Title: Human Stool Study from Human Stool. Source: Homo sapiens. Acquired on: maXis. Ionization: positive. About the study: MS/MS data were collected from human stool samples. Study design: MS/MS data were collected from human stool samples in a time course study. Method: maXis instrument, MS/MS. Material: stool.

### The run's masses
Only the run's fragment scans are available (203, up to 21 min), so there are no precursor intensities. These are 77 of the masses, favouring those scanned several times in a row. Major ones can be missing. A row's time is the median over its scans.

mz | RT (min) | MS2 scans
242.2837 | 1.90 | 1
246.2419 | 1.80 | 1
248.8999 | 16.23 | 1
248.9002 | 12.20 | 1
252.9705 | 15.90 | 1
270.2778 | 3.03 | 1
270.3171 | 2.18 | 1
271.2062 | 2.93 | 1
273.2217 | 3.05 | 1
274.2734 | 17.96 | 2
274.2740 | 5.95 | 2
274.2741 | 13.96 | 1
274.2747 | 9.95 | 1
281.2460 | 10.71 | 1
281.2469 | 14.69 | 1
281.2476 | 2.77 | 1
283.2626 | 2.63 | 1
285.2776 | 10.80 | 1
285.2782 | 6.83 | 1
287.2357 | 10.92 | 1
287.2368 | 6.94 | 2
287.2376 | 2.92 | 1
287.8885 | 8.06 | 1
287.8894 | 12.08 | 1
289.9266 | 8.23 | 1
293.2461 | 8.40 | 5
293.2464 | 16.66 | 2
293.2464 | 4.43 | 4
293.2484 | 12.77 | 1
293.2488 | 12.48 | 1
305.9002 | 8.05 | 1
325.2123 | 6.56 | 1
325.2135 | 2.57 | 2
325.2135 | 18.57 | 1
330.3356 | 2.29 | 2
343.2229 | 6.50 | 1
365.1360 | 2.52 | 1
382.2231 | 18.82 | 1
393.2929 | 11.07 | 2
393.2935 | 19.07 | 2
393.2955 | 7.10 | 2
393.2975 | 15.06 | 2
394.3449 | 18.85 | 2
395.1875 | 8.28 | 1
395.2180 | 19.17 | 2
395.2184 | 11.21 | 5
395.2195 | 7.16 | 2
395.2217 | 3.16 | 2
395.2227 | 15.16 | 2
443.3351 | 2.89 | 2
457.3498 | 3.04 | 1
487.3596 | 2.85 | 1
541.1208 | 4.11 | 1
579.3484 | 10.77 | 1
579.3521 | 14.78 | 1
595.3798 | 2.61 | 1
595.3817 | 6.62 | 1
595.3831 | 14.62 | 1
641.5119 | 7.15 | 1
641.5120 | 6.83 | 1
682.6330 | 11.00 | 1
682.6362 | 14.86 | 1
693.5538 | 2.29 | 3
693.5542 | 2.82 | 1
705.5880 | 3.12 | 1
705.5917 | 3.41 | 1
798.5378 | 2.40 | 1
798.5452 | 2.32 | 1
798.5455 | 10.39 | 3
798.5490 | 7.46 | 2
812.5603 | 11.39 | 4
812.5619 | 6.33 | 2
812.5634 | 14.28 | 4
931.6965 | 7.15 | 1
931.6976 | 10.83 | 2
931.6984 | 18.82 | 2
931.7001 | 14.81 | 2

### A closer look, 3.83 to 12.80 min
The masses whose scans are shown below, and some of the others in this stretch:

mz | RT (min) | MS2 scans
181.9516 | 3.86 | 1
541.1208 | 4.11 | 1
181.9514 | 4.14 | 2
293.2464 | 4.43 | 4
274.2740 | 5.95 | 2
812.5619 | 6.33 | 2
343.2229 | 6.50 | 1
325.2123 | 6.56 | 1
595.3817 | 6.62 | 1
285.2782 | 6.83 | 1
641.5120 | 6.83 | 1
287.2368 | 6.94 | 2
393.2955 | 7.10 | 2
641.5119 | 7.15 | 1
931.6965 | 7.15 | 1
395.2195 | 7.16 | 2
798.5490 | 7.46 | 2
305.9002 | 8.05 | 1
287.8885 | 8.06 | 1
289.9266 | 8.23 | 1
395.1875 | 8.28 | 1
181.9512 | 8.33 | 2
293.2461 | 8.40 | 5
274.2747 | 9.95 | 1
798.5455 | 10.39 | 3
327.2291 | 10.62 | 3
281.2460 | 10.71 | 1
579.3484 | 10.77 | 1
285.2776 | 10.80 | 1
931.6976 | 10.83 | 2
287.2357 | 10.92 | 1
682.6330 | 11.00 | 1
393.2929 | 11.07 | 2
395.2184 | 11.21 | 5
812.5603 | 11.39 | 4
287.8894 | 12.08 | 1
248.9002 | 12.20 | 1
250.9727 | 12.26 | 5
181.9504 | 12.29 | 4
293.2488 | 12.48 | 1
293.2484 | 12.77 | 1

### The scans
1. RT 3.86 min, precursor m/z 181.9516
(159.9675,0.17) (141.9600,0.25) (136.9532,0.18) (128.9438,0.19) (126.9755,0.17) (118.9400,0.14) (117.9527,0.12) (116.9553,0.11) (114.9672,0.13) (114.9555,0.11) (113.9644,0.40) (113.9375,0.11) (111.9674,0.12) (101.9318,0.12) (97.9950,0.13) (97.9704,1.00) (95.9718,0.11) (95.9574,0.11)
Reads as inorganic or metal-containing ion. This scan alone may not settle the call. Confidence 0.77.

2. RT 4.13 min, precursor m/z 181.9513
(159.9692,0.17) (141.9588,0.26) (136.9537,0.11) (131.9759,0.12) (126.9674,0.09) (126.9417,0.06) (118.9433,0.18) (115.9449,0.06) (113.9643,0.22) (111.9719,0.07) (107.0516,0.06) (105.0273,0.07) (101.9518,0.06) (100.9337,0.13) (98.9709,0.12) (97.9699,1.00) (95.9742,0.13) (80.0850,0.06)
Reads as inorganic or metal-containing ion. Confidence 0.80.

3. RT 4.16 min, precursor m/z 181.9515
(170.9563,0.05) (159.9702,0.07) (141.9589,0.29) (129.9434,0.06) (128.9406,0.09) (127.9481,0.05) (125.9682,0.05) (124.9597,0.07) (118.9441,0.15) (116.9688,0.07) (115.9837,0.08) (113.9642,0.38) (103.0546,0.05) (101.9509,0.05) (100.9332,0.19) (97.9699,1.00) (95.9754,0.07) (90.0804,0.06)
Reads as inorganic or metal-containing ion. Confidence 0.80.

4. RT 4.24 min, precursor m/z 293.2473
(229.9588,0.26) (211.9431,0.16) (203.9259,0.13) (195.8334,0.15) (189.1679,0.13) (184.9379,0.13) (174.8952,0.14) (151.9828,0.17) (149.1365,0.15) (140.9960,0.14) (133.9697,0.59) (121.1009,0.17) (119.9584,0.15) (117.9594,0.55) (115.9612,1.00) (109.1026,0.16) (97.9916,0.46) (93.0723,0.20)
Fragments with one fitting formula: 109.1026 C8H13+.

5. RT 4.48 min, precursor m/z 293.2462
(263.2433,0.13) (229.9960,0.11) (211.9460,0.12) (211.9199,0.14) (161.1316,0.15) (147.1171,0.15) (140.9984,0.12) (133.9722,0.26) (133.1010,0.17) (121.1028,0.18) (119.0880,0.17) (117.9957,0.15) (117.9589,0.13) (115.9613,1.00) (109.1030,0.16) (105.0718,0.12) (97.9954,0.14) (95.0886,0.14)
Fragments with one fitting formula: 121.1028 C9H13+, 109.1030 C8H13+.

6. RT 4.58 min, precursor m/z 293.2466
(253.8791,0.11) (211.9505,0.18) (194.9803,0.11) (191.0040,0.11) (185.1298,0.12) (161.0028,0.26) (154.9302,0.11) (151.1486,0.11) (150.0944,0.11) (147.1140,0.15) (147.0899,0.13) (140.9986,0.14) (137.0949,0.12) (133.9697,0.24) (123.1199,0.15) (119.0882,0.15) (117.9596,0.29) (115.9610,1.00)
No annotation.

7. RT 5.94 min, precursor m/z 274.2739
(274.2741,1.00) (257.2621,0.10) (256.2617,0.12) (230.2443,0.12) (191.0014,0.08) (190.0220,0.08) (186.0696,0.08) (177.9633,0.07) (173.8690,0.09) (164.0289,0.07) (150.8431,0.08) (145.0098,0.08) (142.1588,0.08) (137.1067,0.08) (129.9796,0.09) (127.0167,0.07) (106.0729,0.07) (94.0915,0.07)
Tentative composition C16H36NO2+.

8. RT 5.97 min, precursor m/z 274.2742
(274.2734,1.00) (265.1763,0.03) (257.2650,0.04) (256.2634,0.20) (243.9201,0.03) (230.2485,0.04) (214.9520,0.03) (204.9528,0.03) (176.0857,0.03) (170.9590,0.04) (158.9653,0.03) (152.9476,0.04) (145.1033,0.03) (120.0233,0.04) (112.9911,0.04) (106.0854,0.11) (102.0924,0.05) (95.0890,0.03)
The ion is C16H36NO2+.

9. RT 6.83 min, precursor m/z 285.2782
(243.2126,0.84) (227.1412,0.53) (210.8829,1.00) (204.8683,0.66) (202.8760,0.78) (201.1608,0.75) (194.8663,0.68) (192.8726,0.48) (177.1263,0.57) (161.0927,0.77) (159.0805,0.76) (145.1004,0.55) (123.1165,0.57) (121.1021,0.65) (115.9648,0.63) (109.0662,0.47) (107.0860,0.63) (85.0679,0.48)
Tentative composition C18H37O2+. This scan alone may not settle the call. Some main peaks are unassigned, so the spectrum may be mixed.

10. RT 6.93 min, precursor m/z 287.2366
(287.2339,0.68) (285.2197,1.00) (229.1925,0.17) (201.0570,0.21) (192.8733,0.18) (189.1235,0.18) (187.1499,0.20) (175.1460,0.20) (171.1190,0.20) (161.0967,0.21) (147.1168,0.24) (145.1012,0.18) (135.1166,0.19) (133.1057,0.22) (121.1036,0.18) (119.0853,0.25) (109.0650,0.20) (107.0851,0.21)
The ion is C20H31O+.

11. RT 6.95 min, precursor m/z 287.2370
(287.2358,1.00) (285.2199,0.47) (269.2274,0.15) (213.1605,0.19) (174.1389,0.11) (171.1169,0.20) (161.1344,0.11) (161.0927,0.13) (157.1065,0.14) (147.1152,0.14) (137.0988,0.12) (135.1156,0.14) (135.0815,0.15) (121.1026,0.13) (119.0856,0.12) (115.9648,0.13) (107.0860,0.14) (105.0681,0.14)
The ion is C20H31O+.

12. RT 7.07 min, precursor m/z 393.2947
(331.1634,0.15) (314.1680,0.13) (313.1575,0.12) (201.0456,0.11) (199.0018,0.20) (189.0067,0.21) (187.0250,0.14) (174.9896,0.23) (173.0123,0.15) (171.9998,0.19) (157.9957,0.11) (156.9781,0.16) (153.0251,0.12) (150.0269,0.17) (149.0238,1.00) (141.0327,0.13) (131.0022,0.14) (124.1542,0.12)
Tentative composition C22H42NaO4+. This scan alone may not settle the call. Some main peaks are unassigned, so the spectrum may be mixed.

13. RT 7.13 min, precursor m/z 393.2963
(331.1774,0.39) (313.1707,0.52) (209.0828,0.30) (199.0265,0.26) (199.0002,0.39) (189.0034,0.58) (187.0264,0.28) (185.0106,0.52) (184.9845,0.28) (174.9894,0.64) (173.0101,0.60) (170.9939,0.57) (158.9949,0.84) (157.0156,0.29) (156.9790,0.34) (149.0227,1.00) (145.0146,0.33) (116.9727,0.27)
Tentative composition C22H42NaO4+. This scan alone may not settle the call. Some main peaks are unassigned, so the spectrum may be mixed.

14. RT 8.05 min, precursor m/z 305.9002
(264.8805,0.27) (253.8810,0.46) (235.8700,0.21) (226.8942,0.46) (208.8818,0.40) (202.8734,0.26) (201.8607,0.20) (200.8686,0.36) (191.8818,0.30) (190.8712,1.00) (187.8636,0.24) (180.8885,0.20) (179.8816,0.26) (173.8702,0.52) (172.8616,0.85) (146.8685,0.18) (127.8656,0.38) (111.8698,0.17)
Reads as inorganic or metal-containing ion. This scan alone may not settle the call. Confidence 0.75.

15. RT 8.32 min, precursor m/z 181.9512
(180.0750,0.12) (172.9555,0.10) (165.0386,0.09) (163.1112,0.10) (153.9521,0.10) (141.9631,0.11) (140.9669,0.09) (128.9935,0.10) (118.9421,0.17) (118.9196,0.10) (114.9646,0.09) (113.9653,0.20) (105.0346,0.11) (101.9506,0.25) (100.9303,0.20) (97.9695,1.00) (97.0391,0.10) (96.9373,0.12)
Reads as inorganic or metal-containing ion. This scan alone may not settle the call. Confidence 0.78.

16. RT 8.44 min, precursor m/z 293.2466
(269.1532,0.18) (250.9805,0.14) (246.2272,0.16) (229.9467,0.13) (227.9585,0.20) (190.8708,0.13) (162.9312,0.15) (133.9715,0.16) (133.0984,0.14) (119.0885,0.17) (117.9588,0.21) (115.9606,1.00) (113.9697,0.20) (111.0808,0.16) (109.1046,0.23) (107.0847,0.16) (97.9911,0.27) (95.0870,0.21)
Fragments with one fitting formula: 95.0870 C7H11+.

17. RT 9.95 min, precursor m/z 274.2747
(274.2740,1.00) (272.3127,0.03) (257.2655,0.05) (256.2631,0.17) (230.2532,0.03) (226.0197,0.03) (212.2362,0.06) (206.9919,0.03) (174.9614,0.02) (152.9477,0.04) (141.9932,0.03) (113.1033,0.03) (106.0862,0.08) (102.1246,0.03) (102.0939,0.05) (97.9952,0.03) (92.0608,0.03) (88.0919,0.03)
Tentative composition C16H36NO2+.

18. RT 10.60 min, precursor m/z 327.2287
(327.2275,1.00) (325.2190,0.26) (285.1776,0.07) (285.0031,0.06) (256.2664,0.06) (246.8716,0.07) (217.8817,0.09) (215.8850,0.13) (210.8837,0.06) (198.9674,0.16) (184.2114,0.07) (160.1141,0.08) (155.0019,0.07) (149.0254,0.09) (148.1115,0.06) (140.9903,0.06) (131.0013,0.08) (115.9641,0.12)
Tentative composition C20H32NaO2+. Another ion of the same compound would help confirm this.

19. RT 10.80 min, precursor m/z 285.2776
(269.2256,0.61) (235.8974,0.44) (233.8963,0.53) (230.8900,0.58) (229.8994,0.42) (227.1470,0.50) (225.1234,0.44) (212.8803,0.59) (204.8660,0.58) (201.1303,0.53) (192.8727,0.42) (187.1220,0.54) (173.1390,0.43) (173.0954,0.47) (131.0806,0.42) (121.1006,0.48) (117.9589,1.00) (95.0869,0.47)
Tentative composition C18H37O2+. This scan alone may not settle the call. Some main peaks are unassigned, so the spectrum may be mixed.

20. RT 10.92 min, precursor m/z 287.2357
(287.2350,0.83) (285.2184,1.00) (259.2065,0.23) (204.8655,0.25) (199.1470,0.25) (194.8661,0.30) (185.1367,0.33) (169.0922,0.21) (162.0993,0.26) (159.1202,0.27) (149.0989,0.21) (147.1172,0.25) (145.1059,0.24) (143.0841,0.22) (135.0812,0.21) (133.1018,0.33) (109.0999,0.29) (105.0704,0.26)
Tentative composition C20H31O+. Some main peaks are unassigned, so the spectrum may be mixed.

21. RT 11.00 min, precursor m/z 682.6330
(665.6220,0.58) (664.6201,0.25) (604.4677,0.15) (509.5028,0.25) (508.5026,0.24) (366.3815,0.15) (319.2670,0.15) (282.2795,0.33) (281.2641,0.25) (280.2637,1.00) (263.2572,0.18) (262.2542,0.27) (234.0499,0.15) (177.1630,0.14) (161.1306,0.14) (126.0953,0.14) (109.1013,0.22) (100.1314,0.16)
Tentative composition C42H84NO5+.

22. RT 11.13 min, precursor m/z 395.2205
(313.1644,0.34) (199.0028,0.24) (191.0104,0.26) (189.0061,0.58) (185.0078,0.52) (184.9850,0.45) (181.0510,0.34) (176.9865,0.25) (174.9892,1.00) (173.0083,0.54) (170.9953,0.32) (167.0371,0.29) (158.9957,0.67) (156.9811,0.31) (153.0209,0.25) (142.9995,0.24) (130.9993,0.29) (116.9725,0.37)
Reads as metal adduct ion. This scan alone may not settle the call. Confidence 0.60.

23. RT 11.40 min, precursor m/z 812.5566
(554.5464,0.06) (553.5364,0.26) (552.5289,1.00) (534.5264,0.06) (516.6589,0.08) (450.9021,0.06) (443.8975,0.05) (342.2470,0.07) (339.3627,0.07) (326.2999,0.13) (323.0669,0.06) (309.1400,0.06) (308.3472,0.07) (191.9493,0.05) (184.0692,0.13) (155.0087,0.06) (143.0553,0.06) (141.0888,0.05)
Tentative composition C41H82NO12S+. Confidence 0.57.
Peak formulas, by exact mass: m/z 339.3627 C23H47O+; m/z 342.2470 C19H36NO2S+; m/z 534.5264 C35H68NO2+

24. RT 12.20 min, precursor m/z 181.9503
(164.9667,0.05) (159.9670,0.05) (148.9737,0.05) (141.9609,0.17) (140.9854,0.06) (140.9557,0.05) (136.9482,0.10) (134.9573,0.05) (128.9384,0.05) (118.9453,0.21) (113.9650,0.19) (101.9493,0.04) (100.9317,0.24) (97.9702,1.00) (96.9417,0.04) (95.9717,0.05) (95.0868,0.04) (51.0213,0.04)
Reads as inorganic or metal-containing ion. Confidence 0.80.

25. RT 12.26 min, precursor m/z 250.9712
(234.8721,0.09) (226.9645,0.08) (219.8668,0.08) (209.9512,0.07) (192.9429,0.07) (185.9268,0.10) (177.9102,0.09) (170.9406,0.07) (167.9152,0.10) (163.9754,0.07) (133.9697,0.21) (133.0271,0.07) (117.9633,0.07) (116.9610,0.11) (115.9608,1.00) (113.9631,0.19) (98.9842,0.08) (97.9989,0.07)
Tentative formulas, best first: C7H8ClN2O2S2+ 0.22.

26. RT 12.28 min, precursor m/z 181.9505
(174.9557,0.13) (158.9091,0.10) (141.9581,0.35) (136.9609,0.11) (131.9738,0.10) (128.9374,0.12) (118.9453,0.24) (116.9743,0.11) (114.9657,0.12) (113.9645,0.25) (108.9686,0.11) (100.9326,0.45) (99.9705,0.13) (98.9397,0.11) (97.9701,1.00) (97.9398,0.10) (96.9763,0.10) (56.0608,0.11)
Reads as inorganic or metal-containing ion. This scan alone may not settle the call. Confidence 0.78.

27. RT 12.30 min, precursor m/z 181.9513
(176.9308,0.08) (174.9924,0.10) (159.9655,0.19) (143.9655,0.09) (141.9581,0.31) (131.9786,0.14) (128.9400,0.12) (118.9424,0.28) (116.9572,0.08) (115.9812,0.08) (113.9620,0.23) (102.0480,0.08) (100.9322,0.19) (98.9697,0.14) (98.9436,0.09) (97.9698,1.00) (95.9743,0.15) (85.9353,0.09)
Reads as inorganic or metal-containing ion. Confidence 0.80.

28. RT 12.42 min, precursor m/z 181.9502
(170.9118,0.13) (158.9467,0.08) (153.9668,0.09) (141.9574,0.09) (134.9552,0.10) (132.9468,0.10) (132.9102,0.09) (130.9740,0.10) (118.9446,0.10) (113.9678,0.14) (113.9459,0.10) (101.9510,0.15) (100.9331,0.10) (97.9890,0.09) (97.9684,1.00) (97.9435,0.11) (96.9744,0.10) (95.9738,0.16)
Reads as inorganic or metal-containing ion. This scan alone may not settle the call. Confidence 0.78.

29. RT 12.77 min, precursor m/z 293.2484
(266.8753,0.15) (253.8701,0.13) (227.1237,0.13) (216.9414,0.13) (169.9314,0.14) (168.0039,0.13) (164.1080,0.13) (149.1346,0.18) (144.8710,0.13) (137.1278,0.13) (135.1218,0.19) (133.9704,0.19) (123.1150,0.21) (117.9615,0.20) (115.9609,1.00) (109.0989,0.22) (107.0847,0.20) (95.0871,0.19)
Fragments with one fitting formula: 95.0871 C7H11+.

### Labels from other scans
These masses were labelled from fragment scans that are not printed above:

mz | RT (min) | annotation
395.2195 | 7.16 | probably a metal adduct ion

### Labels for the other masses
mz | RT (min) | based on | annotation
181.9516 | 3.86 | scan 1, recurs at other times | probably an inorganic or metal-containing ion (perhaps background, or a peak's tail)
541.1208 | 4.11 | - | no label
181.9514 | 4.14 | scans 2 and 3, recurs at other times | probably an inorganic or metal-containing ion (perhaps background, or a peak's tail)
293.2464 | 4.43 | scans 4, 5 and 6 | no label
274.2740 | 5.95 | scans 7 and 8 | tentatively C16H36NO2+
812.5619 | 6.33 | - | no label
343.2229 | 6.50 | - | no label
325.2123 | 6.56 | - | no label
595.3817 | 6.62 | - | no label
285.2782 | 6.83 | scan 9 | tentatively C18H37O2+ (the spectrum may be mixed)
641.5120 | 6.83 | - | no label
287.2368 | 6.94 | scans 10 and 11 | probably C20H31O+
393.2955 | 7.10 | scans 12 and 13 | tentatively C22H42NaO4+ (the spectrum may be mixed)
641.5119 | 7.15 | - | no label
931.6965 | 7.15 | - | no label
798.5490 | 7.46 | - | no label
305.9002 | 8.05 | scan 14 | probably an inorganic or metal-containing ion
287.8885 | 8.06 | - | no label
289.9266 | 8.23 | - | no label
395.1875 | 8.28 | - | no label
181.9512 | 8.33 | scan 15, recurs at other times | probably an inorganic or metal-containing ion (perhaps background, or a peak's tail)
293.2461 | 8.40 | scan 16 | no label
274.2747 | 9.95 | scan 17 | tentatively C16H36NO2+
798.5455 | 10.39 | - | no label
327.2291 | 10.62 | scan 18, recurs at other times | tentatively C20H32NaO2+ (perhaps background, or a peak's tail)
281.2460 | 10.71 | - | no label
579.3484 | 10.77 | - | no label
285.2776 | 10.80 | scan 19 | tentatively C18H37O2+ (the spectrum may be mixed)
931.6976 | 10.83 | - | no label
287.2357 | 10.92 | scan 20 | tentatively C20H31O+ (the spectrum may be mixed)
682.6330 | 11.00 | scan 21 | tentatively C42H84NO5+
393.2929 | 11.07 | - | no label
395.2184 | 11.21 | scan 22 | probably a metal adduct ion
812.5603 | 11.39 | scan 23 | tentatively C41H82NO12S+
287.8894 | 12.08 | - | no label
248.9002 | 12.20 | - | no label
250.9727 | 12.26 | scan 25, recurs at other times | no label (perhaps background, or a peak's tail)
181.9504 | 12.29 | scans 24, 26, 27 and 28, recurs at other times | probably an inorganic or metal-containing ion (perhaps background, or a peak's tail)
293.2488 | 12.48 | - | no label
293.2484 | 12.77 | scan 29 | no label